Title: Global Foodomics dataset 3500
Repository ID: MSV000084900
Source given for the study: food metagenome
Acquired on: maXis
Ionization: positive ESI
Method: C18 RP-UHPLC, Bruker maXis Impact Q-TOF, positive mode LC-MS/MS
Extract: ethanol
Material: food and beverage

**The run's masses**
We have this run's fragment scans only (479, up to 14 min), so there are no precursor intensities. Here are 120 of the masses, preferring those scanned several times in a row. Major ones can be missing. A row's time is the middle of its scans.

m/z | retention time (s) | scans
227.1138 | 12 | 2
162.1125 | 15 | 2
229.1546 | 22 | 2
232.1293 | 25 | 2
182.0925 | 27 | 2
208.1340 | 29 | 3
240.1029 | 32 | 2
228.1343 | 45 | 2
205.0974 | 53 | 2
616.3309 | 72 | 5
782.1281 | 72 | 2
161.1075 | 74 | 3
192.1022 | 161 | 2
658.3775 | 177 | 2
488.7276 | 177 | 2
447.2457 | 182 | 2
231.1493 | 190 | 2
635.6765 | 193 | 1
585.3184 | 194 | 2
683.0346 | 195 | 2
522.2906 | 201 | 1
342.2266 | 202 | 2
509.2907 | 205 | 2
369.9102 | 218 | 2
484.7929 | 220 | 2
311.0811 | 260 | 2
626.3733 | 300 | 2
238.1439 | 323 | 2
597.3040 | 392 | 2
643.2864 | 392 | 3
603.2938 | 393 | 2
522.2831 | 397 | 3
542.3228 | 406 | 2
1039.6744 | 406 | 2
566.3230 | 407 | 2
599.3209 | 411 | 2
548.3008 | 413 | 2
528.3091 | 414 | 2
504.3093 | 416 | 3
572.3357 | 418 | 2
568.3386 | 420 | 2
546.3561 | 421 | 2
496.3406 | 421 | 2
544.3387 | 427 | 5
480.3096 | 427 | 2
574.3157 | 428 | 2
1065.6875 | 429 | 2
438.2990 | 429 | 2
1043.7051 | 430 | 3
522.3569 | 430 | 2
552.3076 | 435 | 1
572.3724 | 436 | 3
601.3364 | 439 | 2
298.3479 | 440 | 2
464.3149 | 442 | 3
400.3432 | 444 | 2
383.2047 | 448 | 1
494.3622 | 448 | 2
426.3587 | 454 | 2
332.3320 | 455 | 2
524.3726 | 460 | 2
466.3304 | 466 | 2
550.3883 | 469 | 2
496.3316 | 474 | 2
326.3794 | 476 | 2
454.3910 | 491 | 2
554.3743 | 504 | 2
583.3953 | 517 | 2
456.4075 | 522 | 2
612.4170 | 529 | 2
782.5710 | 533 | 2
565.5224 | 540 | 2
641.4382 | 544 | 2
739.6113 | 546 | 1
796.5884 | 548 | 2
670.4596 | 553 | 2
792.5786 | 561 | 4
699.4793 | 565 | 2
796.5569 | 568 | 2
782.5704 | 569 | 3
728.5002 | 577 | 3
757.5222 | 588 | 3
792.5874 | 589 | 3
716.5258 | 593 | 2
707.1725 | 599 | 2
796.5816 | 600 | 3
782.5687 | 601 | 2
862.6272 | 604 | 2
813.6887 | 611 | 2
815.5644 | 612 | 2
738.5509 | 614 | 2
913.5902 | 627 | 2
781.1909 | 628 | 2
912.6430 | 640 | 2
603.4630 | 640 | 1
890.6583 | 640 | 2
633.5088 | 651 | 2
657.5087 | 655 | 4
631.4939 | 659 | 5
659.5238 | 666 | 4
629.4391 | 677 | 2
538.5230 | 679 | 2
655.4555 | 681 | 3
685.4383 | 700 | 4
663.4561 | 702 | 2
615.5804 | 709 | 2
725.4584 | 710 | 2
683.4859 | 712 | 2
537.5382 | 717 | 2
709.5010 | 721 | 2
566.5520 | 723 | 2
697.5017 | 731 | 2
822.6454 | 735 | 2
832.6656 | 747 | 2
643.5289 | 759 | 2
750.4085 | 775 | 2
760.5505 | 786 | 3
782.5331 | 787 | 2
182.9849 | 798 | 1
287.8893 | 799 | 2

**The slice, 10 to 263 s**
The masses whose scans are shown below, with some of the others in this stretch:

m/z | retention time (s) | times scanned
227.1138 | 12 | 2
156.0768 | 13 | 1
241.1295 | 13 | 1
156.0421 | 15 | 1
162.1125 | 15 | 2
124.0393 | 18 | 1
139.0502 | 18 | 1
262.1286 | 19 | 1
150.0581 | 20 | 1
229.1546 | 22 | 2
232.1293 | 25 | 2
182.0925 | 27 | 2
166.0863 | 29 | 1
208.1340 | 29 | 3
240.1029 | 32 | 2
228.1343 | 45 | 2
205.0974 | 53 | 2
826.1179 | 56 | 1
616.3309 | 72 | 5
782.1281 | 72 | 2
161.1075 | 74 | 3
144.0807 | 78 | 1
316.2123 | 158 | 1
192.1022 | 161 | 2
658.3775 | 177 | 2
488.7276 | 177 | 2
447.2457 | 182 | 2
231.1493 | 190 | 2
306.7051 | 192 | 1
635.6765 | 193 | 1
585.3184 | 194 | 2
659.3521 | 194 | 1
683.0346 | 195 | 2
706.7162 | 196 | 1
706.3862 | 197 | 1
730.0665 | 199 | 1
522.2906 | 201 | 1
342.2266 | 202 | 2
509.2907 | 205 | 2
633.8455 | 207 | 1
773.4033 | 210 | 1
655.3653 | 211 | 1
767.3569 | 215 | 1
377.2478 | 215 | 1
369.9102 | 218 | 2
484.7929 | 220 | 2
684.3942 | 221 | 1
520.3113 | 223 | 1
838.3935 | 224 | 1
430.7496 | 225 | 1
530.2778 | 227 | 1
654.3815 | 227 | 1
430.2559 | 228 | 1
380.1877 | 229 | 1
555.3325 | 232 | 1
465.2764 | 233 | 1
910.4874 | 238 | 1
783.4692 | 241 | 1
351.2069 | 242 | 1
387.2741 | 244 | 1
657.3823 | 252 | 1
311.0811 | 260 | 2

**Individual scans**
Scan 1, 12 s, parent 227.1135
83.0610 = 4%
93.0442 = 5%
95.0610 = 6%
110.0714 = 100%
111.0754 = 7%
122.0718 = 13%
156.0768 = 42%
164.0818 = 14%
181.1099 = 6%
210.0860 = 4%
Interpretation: Putatively Carnosine (C9H14N4O3, [M+H]+): NCCC(O)=NC(Cc1cnc[nH]1)C(=O)O.
Annotated peaks:
  164.0818: C8H10N3O+
  156.0768: C6H10N3O2+
  122.0718: C6H8N3+
  110.0714: C5H8N3+ histidine immonium
  95.0610: C5H7N2+
  93.0442: C5H5N2+
  83.0610: C4H7N2+ from *Cc1cnc[nH]1

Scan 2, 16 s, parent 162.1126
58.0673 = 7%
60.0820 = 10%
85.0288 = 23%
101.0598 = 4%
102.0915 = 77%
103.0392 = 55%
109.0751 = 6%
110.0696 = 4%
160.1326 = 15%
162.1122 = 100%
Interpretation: The ion is C7H16NO3+. (p = 1.00).
Annotated peaks:
  162.1122: C7H16NO3+ precursor
  103.0392: C4H7O3+
  102.0915: C5H12NO+
  101.0598: C5H9O2+
  85.0288: C4H5O2+

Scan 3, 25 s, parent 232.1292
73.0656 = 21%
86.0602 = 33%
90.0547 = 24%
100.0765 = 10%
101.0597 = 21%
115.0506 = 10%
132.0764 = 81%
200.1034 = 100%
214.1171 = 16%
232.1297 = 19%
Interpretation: C9H18N3O4+; most likely C9H17N3O4 as [M+H]+. No structure assigned. (p = 0.79).
Annotated peaks:
  232.1297: C9H18N3O4+ precursor
  200.1034: C8H14N3O3+
  132.0764: C4H10N3O2+
  115.0506: C4H7N2O2+
  101.0597: C5H9O2+
  100.0765: C5H10NO+
  90.0547: C3H8NO2+
  86.0602: C4H8NO+
  73.0656: C4H9O+

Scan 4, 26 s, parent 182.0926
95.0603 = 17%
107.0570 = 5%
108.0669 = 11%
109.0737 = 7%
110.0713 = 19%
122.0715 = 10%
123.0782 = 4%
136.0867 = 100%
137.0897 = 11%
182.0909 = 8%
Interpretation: Ion formula probably C8H12N3O2+. (p = 0.75).
Annotated peaks:
  182.0909: C8H12N3O2+ precursor
  136.0867: C7H10N3+
  122.0715: C6H8N3+
  110.0713: C5H8N3+
  95.0603: C5H7N2+

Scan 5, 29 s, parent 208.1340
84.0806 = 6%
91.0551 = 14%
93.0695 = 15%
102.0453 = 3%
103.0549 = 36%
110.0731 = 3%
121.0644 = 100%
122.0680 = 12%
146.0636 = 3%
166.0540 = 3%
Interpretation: The ion is C12H18NO2+. (p = 1.00).
Annotated peaks:
  121.0644: C8H9O+
  103.0549: C8H7+
  93.0695: C7H9+
  91.0551: C7H7+
  84.0806: C5H10N+

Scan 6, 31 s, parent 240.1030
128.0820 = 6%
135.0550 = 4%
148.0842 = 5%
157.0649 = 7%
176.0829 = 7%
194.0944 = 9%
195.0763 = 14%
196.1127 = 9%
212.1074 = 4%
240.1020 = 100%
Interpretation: The ion is C15H14NO2+. A better scan would help confirm this.

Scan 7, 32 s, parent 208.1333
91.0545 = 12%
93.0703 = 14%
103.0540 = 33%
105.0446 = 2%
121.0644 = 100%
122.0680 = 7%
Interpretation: The ion is C12H18NO2+. (p = 1.00).
Annotated peaks:
  121.0644: C8H9O+
  103.0540: C8H7+
  93.0703: C7H9+
  91.0545: C7H7+

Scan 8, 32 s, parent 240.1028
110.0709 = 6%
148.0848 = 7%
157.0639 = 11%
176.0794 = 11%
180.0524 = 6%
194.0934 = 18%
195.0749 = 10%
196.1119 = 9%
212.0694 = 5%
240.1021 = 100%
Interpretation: The ion is C15H14NO2+. A better scan would help confirm this.

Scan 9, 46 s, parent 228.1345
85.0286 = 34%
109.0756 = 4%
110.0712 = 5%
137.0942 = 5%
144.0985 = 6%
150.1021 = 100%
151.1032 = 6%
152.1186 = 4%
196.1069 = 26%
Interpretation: C10H18N3O3+; most likely C10H17N3O3 as [M+H]+. No structure assigned. A better scan would help confirm this. (p = 0.80).
Annotated peaks:
  152.1186: C8H14N3+
  150.1021: C8H12N3+
  110.0712: C5H8N3+
  109.0756: C6H9N2+
  85.0286: C4H5O2+
Ranked candidates for C10H17N3O3 [M+H]+:
  Cordycedipeptide A, CCC(C)C1NC(=O)C(CC(N)=O)NC1=O 0.31
  CC(C)CC1NC(=O)C(CC(N)=O)NC1=O 0.17
  other 0.52

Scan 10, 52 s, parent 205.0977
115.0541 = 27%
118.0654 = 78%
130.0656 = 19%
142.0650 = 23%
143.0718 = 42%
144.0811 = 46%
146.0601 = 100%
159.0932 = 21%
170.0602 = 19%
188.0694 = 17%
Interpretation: C11H12N2O2, seen as [M+H]+. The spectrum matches Tryptophan, NC(Cc1c[nH]c2ccccc12)C(=O)O (MSI level 2).
Annotated peaks:
  170.0602: C11H8NO+
  146.0601: C9H8NO+
  144.0811: C10H10N+
  142.0650: C10H8N+
  130.0656: C9H8N+ indolylmethyl (quinolinium)
  118.0654: C8H8N+ from *c1c[nH]c2ccccc12
  115.0541: C9H7+

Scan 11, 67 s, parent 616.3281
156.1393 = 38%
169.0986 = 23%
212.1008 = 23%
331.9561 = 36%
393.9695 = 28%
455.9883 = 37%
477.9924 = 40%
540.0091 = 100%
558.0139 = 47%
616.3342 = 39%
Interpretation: Ion formula probably C24H47N7NaO10+. This ion alone may not settle the call. Much of the strong signal is not assigned to this ion.

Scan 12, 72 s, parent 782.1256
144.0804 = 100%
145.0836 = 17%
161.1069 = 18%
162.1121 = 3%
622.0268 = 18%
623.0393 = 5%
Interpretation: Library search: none. Formula: undetermined. Small ions: 161.1069 C10H13N2+, 144.0804 C10H10N+.

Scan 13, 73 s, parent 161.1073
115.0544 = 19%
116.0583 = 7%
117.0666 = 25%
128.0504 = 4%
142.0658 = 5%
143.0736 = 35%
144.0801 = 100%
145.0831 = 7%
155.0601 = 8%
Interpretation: Ion formula probably C10H13N2+. This ion alone may not settle the call. (p = 0.82).
Annotated peaks:
  144.0801: C10H10N+
  143.0736: C10H9N+•
  115.0544: C9H7+

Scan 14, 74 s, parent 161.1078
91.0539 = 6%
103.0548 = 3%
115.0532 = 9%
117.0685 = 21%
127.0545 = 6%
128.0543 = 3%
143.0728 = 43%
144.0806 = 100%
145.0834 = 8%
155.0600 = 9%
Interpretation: Likely Tryptamine, NCCc1c[nH]c2ccccc12 (C10H12N2, [M+H]+). (p = 0.83). Likely class: Indoles and derivatives.
Annotated peaks:
  144.0806: C10H10N+
  143.0728: C10H9N+•
  91.0539: C7H7+
Ranked candidates for C10H12N2 [M+H]+:
  Tryptamine, NCCc1c[nH]c2ccccc12 0.83
  other 0.17

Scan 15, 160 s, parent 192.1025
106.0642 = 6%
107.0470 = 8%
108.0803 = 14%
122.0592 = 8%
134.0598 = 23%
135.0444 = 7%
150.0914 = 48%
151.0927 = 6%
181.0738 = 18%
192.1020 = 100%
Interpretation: The ion is C11H14NO2+. (p = 1.00).
Annotated peaks:
  192.1020: C11H14NO2+ precursor
  150.0914: C9H12NO+
  135.0444: C8H7O2+
  134.0598: C8H8NO+
  122.0592: C7H8NO+
  108.0803: C7H10N+

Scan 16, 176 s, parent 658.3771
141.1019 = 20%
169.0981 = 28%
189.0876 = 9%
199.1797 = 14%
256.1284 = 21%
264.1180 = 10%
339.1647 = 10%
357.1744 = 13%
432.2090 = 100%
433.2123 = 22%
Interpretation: C29H52N7O10+; most likely C29H51N7O10 as [M+H]+. No structure assigned. (p = 0.89). Likely class: Polypeptides.
Annotated peaks:
  432.2090: C17H30N5O8+
  339.1647: C14H27O9+
  169.0981: C8H13N2O2+
  141.1019: C7H13N2O+

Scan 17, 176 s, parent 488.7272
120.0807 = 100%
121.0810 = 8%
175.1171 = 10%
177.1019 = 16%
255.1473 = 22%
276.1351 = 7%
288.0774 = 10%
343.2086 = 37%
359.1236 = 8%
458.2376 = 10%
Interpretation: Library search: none. Formula: undetermined. Small ions: 120.0807 C8H10N+. Often a marker: 120.0807 (phenylalanine immonium); isomers are possible.

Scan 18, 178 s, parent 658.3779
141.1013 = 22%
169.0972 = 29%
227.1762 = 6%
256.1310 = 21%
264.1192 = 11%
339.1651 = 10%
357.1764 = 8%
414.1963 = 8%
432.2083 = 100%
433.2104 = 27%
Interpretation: C29H52N7O10+; most likely C29H51N7O10 as [M+H]+. No structure assigned. (p = 0.88).
Annotated peaks:
  432.2083: C17H30N5O8+
  256.1310: C12H14N7+
  227.1762: C12H23N2O2+
  169.0972: C8H13N2O2+

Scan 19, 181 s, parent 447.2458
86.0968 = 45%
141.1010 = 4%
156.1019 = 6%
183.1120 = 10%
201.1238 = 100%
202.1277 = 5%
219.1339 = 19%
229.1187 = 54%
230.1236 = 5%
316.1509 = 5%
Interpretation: [M+H]+ of C19H34N4O8; a weak lead is Asp-Leu-Leu-Ser, CC(C)CC(NC(=O)C(N)CC(=O)O)C(=O)NC(CC(C)C)C(=O)NC(CO)C(=O)O or something close to it. (p = 0.52). Likely class: Polypeptides.
Annotated peaks:
  316.1509: C13H22N3O6+
  229.1187: C10H17N2O4+
  219.1339: C9H19N2O4+
  201.1238: C9H17N2O3+
  183.1120: C9H15N2O2+
  156.1019: C8H14NO2+
  86.0968: C5H12N+

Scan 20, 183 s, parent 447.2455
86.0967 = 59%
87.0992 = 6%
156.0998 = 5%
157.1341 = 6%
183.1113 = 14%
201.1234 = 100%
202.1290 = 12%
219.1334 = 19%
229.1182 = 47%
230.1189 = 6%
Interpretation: [M+H]+ of C19H34N4O8; a weak lead is Asp-Leu-Leu-Ser, CC(C)CC(NC(=O)C(N)CC(=O)O)C(=O)NC(CC(C)C)C(=O)NC(CO)C(=O)O or something close to it. (p = 0.52). Likely class: Polypeptides.
Annotated peaks:
  229.1182: C10H17N2O4+
  219.1334: C9H19N2O4+
  201.1234: C9H17N2O3+
  157.1341: C8H17N2O+
  86.0967: C5H12N+

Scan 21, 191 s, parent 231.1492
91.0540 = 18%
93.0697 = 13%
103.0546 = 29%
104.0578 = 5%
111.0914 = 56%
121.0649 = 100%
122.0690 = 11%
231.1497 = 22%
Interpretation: The ion is C14H19N2O+. (p = 0.99).
Annotated peaks:
  231.1497: C14H19N2O+ precursor
  121.0649: C8H9O+
  111.0914: C6H11N2+
  103.0546: C8H7+
  93.0697: C7H9+
  91.0540: C7H7+

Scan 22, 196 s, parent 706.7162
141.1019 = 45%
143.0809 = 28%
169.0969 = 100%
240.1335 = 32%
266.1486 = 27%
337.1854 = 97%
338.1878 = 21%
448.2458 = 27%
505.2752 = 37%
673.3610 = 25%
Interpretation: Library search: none. Formula: undetermined. Small ions: 143.0809 C6H11N2O2+.

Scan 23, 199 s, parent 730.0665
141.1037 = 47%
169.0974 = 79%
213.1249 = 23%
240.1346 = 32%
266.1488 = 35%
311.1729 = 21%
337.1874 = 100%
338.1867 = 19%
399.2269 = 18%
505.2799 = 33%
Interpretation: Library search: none. Formula: undetermined. Small ions: 169.0974 C8H13N2O2+.

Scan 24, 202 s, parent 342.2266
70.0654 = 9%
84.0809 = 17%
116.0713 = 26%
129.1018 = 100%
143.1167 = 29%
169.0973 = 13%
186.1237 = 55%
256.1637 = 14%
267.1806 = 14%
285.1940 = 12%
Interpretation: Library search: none. Formula: undetermined. Small ions: 116.0713 C5H10NO2+, 84.0809 C5H10N+, 70.0654 C4H8N+. Often a marker: 84.0809 (lysine or pipecolate immonium); isomers are possible.

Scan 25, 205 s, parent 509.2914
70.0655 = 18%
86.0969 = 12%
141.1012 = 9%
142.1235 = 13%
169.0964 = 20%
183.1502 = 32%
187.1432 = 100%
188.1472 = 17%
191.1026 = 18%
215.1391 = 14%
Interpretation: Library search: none. Formula: undetermined. Small ions: 142.1235 C8H16NO+, 86.0969 C5H12N+, 70.0655 C4H8N+. Often a marker: 70.0655 (proline immonium); isomers are possible.

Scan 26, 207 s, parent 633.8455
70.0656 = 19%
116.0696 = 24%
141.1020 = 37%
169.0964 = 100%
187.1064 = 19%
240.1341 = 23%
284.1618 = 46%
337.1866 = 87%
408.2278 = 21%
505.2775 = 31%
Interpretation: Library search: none. Formula: undetermined. Small ions: 70.0656 C4H8N+. Often a marker: 70.0656 (proline immonium); isomers are possible.

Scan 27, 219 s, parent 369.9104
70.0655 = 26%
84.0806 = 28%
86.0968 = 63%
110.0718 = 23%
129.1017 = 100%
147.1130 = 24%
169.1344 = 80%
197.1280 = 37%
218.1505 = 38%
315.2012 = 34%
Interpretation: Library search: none. Formula: undetermined. Small ions: 169.1344 C9H17N2O+, 147.1130 C6H15N2O2+, 86.0968 C5H12N+, 84.0806 C5H10N+, 70.0655 C4H8N+. Often a marker: 86.0968 (leucine or isoleucine immonium), 84.0806 (lysine or pipecolate immonium), 70.0655 (proline immonium); isomers are possible.

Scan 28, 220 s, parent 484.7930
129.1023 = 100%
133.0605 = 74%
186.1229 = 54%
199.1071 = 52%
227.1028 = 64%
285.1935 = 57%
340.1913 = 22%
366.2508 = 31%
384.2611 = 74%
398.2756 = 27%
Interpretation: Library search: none. Formula: undetermined.

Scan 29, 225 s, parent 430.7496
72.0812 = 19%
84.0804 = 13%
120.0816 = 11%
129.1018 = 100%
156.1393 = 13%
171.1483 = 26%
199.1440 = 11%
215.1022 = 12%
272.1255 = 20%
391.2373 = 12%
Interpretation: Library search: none. Formula: undetermined. Small ions: 156.1393 C9H18NO+, 120.0816 C8H10N+, 84.0804 C5H10N+, 72.0812 C4H10N+.

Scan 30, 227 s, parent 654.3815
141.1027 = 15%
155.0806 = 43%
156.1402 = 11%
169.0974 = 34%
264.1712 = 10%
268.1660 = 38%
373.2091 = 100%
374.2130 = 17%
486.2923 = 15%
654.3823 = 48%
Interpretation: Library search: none. Formula: undetermined. Small ions: 169.0974 C8H13N2O2+, 141.1027 C7H13N2O+.

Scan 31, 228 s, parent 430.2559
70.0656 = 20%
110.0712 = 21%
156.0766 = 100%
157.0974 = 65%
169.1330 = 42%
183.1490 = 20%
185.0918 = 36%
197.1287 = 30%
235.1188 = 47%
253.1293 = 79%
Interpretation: Ion formula probably C20H36N3O7+. A better scan would help confirm this. (p = 0.71).
Annotated peaks:
  253.1293: C10H21O7+
  235.1188: C10H19O6+
  197.1287: C10H17N2O2+
  185.0918: C8H13N2O3+
  183.1490: C10H19N2O+
  169.1330: C9H17N2O+
  157.0974: C7H13N2O2+
  156.0766: C6H10N3O2+
  110.0712: C5H8N3+
  70.0656: C4H8N+
Ranked candidates for C20H35N3O7 [M+H]+:
  CCCCCCCC(=O)NC(COC1OC(CO)C(O)C(O)C1O)Cc1cnc[nH]1 (in silico) 0.14
  other 0.86

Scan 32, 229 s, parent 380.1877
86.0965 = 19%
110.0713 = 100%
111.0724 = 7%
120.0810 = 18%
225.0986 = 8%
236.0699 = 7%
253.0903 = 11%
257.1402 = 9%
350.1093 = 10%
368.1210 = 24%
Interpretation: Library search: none. Formula: undetermined. Small ions: 120.0810 C8H10N+, 110.0713 C5H8N3+, 86.0965 C5H12N+. Often a marker: 120.0810 (phenylalanine immonium), 110.0713 (histidine immonium), 86.0965 (leucine or isoleucine immonium); isomers are possible.

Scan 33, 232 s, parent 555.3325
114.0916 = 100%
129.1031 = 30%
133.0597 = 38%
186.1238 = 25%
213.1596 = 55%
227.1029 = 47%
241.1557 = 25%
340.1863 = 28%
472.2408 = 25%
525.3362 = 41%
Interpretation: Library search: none. Formula: undetermined. Small ions: 129.1031 C6H13N2O+, 114.0916 C6H12NO+.

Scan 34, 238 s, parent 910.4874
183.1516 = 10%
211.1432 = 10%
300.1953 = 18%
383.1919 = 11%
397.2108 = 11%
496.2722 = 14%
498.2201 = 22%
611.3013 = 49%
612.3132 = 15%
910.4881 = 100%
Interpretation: Ion formula probably C41H68N9O14+. (p = 0.65).
Annotated peaks:
  910.4881: C41H68N9O14+ precursor
  300.1953: C19H26NO2+
  211.1432: C9H17N5O+•

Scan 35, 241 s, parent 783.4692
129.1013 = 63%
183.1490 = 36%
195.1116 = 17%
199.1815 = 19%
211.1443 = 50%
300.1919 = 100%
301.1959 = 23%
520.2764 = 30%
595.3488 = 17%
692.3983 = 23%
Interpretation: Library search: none. Formula: undetermined.

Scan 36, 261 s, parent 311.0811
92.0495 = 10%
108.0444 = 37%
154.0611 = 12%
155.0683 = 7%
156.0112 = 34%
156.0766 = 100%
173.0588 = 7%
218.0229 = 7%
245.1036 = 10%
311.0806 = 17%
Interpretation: Likely Sulfadimethoxine, COc1cc(NS(=O)(=O)c2ccc(N)cc2)nc(OC)n1 (C12H14N4O4S, [M+H]+). (p = 0.79). Likely class: Benzene and substituted derivatives.
Annotated peaks:
  311.0806: C12H15N4O4S+ precursor
  245.1036: C12H13N4O2+
  218.0229: C6H8N3O4S+ from *S(=O)(=O)Nc1cc(OC)nc(OC)n1
  156.0766: C6H10N3O2+ from *Nc1cc(OC)nc(OC)n1
  156.0112: C6H6NO2S+ from *S(=O)(=O)c1ccc(N)cc1
  154.0611: C6H8N3O2+ from *Nc1cc(OC)nc(OC)n1
  108.0444: C6H6NO+
  92.0495: C6H6N+ from *c1ccc(N)cc1
Ranked candidates for C12H14N4O4S [M+H]+:
  Sulfadimethoxine, COc1cc(NS(=O)(=O)c2ccc(N)cc2)nc(OC)n1 0.79
  sulphamoprine, COc1cc(OC)nc(NS(=O)(=O)c2ccc(N)cc2)n1 0.09
  Sulfadoxine, COc1ncnc(NS(=O)(=O)c2ccc(N)cc2)c1OC 0.05
  other 0.07

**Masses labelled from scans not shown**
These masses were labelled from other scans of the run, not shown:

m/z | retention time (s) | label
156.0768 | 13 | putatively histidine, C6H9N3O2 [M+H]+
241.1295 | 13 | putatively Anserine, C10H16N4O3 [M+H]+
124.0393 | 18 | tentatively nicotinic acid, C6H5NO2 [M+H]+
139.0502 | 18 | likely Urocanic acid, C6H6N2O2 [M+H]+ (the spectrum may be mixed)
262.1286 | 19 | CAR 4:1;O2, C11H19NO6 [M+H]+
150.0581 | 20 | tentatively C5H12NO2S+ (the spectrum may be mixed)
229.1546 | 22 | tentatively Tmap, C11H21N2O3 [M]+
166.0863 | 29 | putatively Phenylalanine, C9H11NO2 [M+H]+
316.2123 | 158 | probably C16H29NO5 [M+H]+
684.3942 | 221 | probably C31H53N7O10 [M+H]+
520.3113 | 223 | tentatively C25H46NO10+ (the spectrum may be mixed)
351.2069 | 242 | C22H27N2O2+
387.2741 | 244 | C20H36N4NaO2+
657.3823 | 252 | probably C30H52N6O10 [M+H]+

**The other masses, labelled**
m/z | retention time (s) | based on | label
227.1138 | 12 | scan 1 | putatively Carnosine, C9H14N4O3 [M+H]+
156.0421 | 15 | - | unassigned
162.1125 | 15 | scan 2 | C7H16NO3+
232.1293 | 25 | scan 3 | probably C9H17N3O4 [M+H]+
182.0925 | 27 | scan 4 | tentatively C8H12N3O2+
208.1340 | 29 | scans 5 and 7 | C12H18NO2+
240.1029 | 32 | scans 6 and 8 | probably C15H14NO2+
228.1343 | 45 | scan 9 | probably C10H17N3O3 [M+H]+
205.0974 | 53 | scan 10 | putatively Tryptophan, C11H12N2O2 [M+H]+
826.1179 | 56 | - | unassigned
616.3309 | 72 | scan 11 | tentatively C24H47N7NaO10+ (the spectrum may be mixed)
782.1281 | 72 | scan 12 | unassigned
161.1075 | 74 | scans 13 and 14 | likely Tryptamine, C10H12N2 [M+H]+
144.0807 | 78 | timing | probably [M+H-NH3]+ of the molecule that gives 161.1075 (likely Tryptamine)
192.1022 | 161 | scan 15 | C11H14NO2+
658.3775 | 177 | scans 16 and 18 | probably C29H51N7O10 [M+H]+
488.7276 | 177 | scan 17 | unassigned
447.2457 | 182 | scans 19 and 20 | tentatively Asp-Leu-Leu-Ser or an isomer, C19H34N4O8 [M+H]+
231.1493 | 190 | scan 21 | C14H19N2O+
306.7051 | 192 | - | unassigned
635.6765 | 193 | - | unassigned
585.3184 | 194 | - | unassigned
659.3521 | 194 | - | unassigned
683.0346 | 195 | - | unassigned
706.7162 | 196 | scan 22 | unassigned
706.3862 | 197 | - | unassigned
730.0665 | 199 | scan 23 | unassigned
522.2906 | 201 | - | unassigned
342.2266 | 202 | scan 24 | unassigned
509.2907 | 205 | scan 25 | unassigned
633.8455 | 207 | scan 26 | unassigned
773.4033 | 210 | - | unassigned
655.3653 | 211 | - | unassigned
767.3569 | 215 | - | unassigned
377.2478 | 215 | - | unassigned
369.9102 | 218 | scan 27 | unassigned
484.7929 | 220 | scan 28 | unassigned
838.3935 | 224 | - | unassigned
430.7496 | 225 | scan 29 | unassigned
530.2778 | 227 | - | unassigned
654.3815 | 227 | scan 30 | unassigned
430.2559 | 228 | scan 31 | tentatively C20H36N3O7+
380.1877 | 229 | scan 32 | unassigned
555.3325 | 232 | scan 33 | unassigned
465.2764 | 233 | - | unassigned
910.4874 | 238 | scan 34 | tentatively C41H68N9O14+
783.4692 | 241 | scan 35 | unassigned
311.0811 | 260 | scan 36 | likely Sulfadimethoxine, C12H14N4O4S [M+H]+, often an added standard

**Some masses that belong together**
- At 74 s, 2 masses probably come from one molecule, likely Tryptamine (C10H12N2): 161.1075 [M+H]+ and 144.0807 [M+H-NH3]+.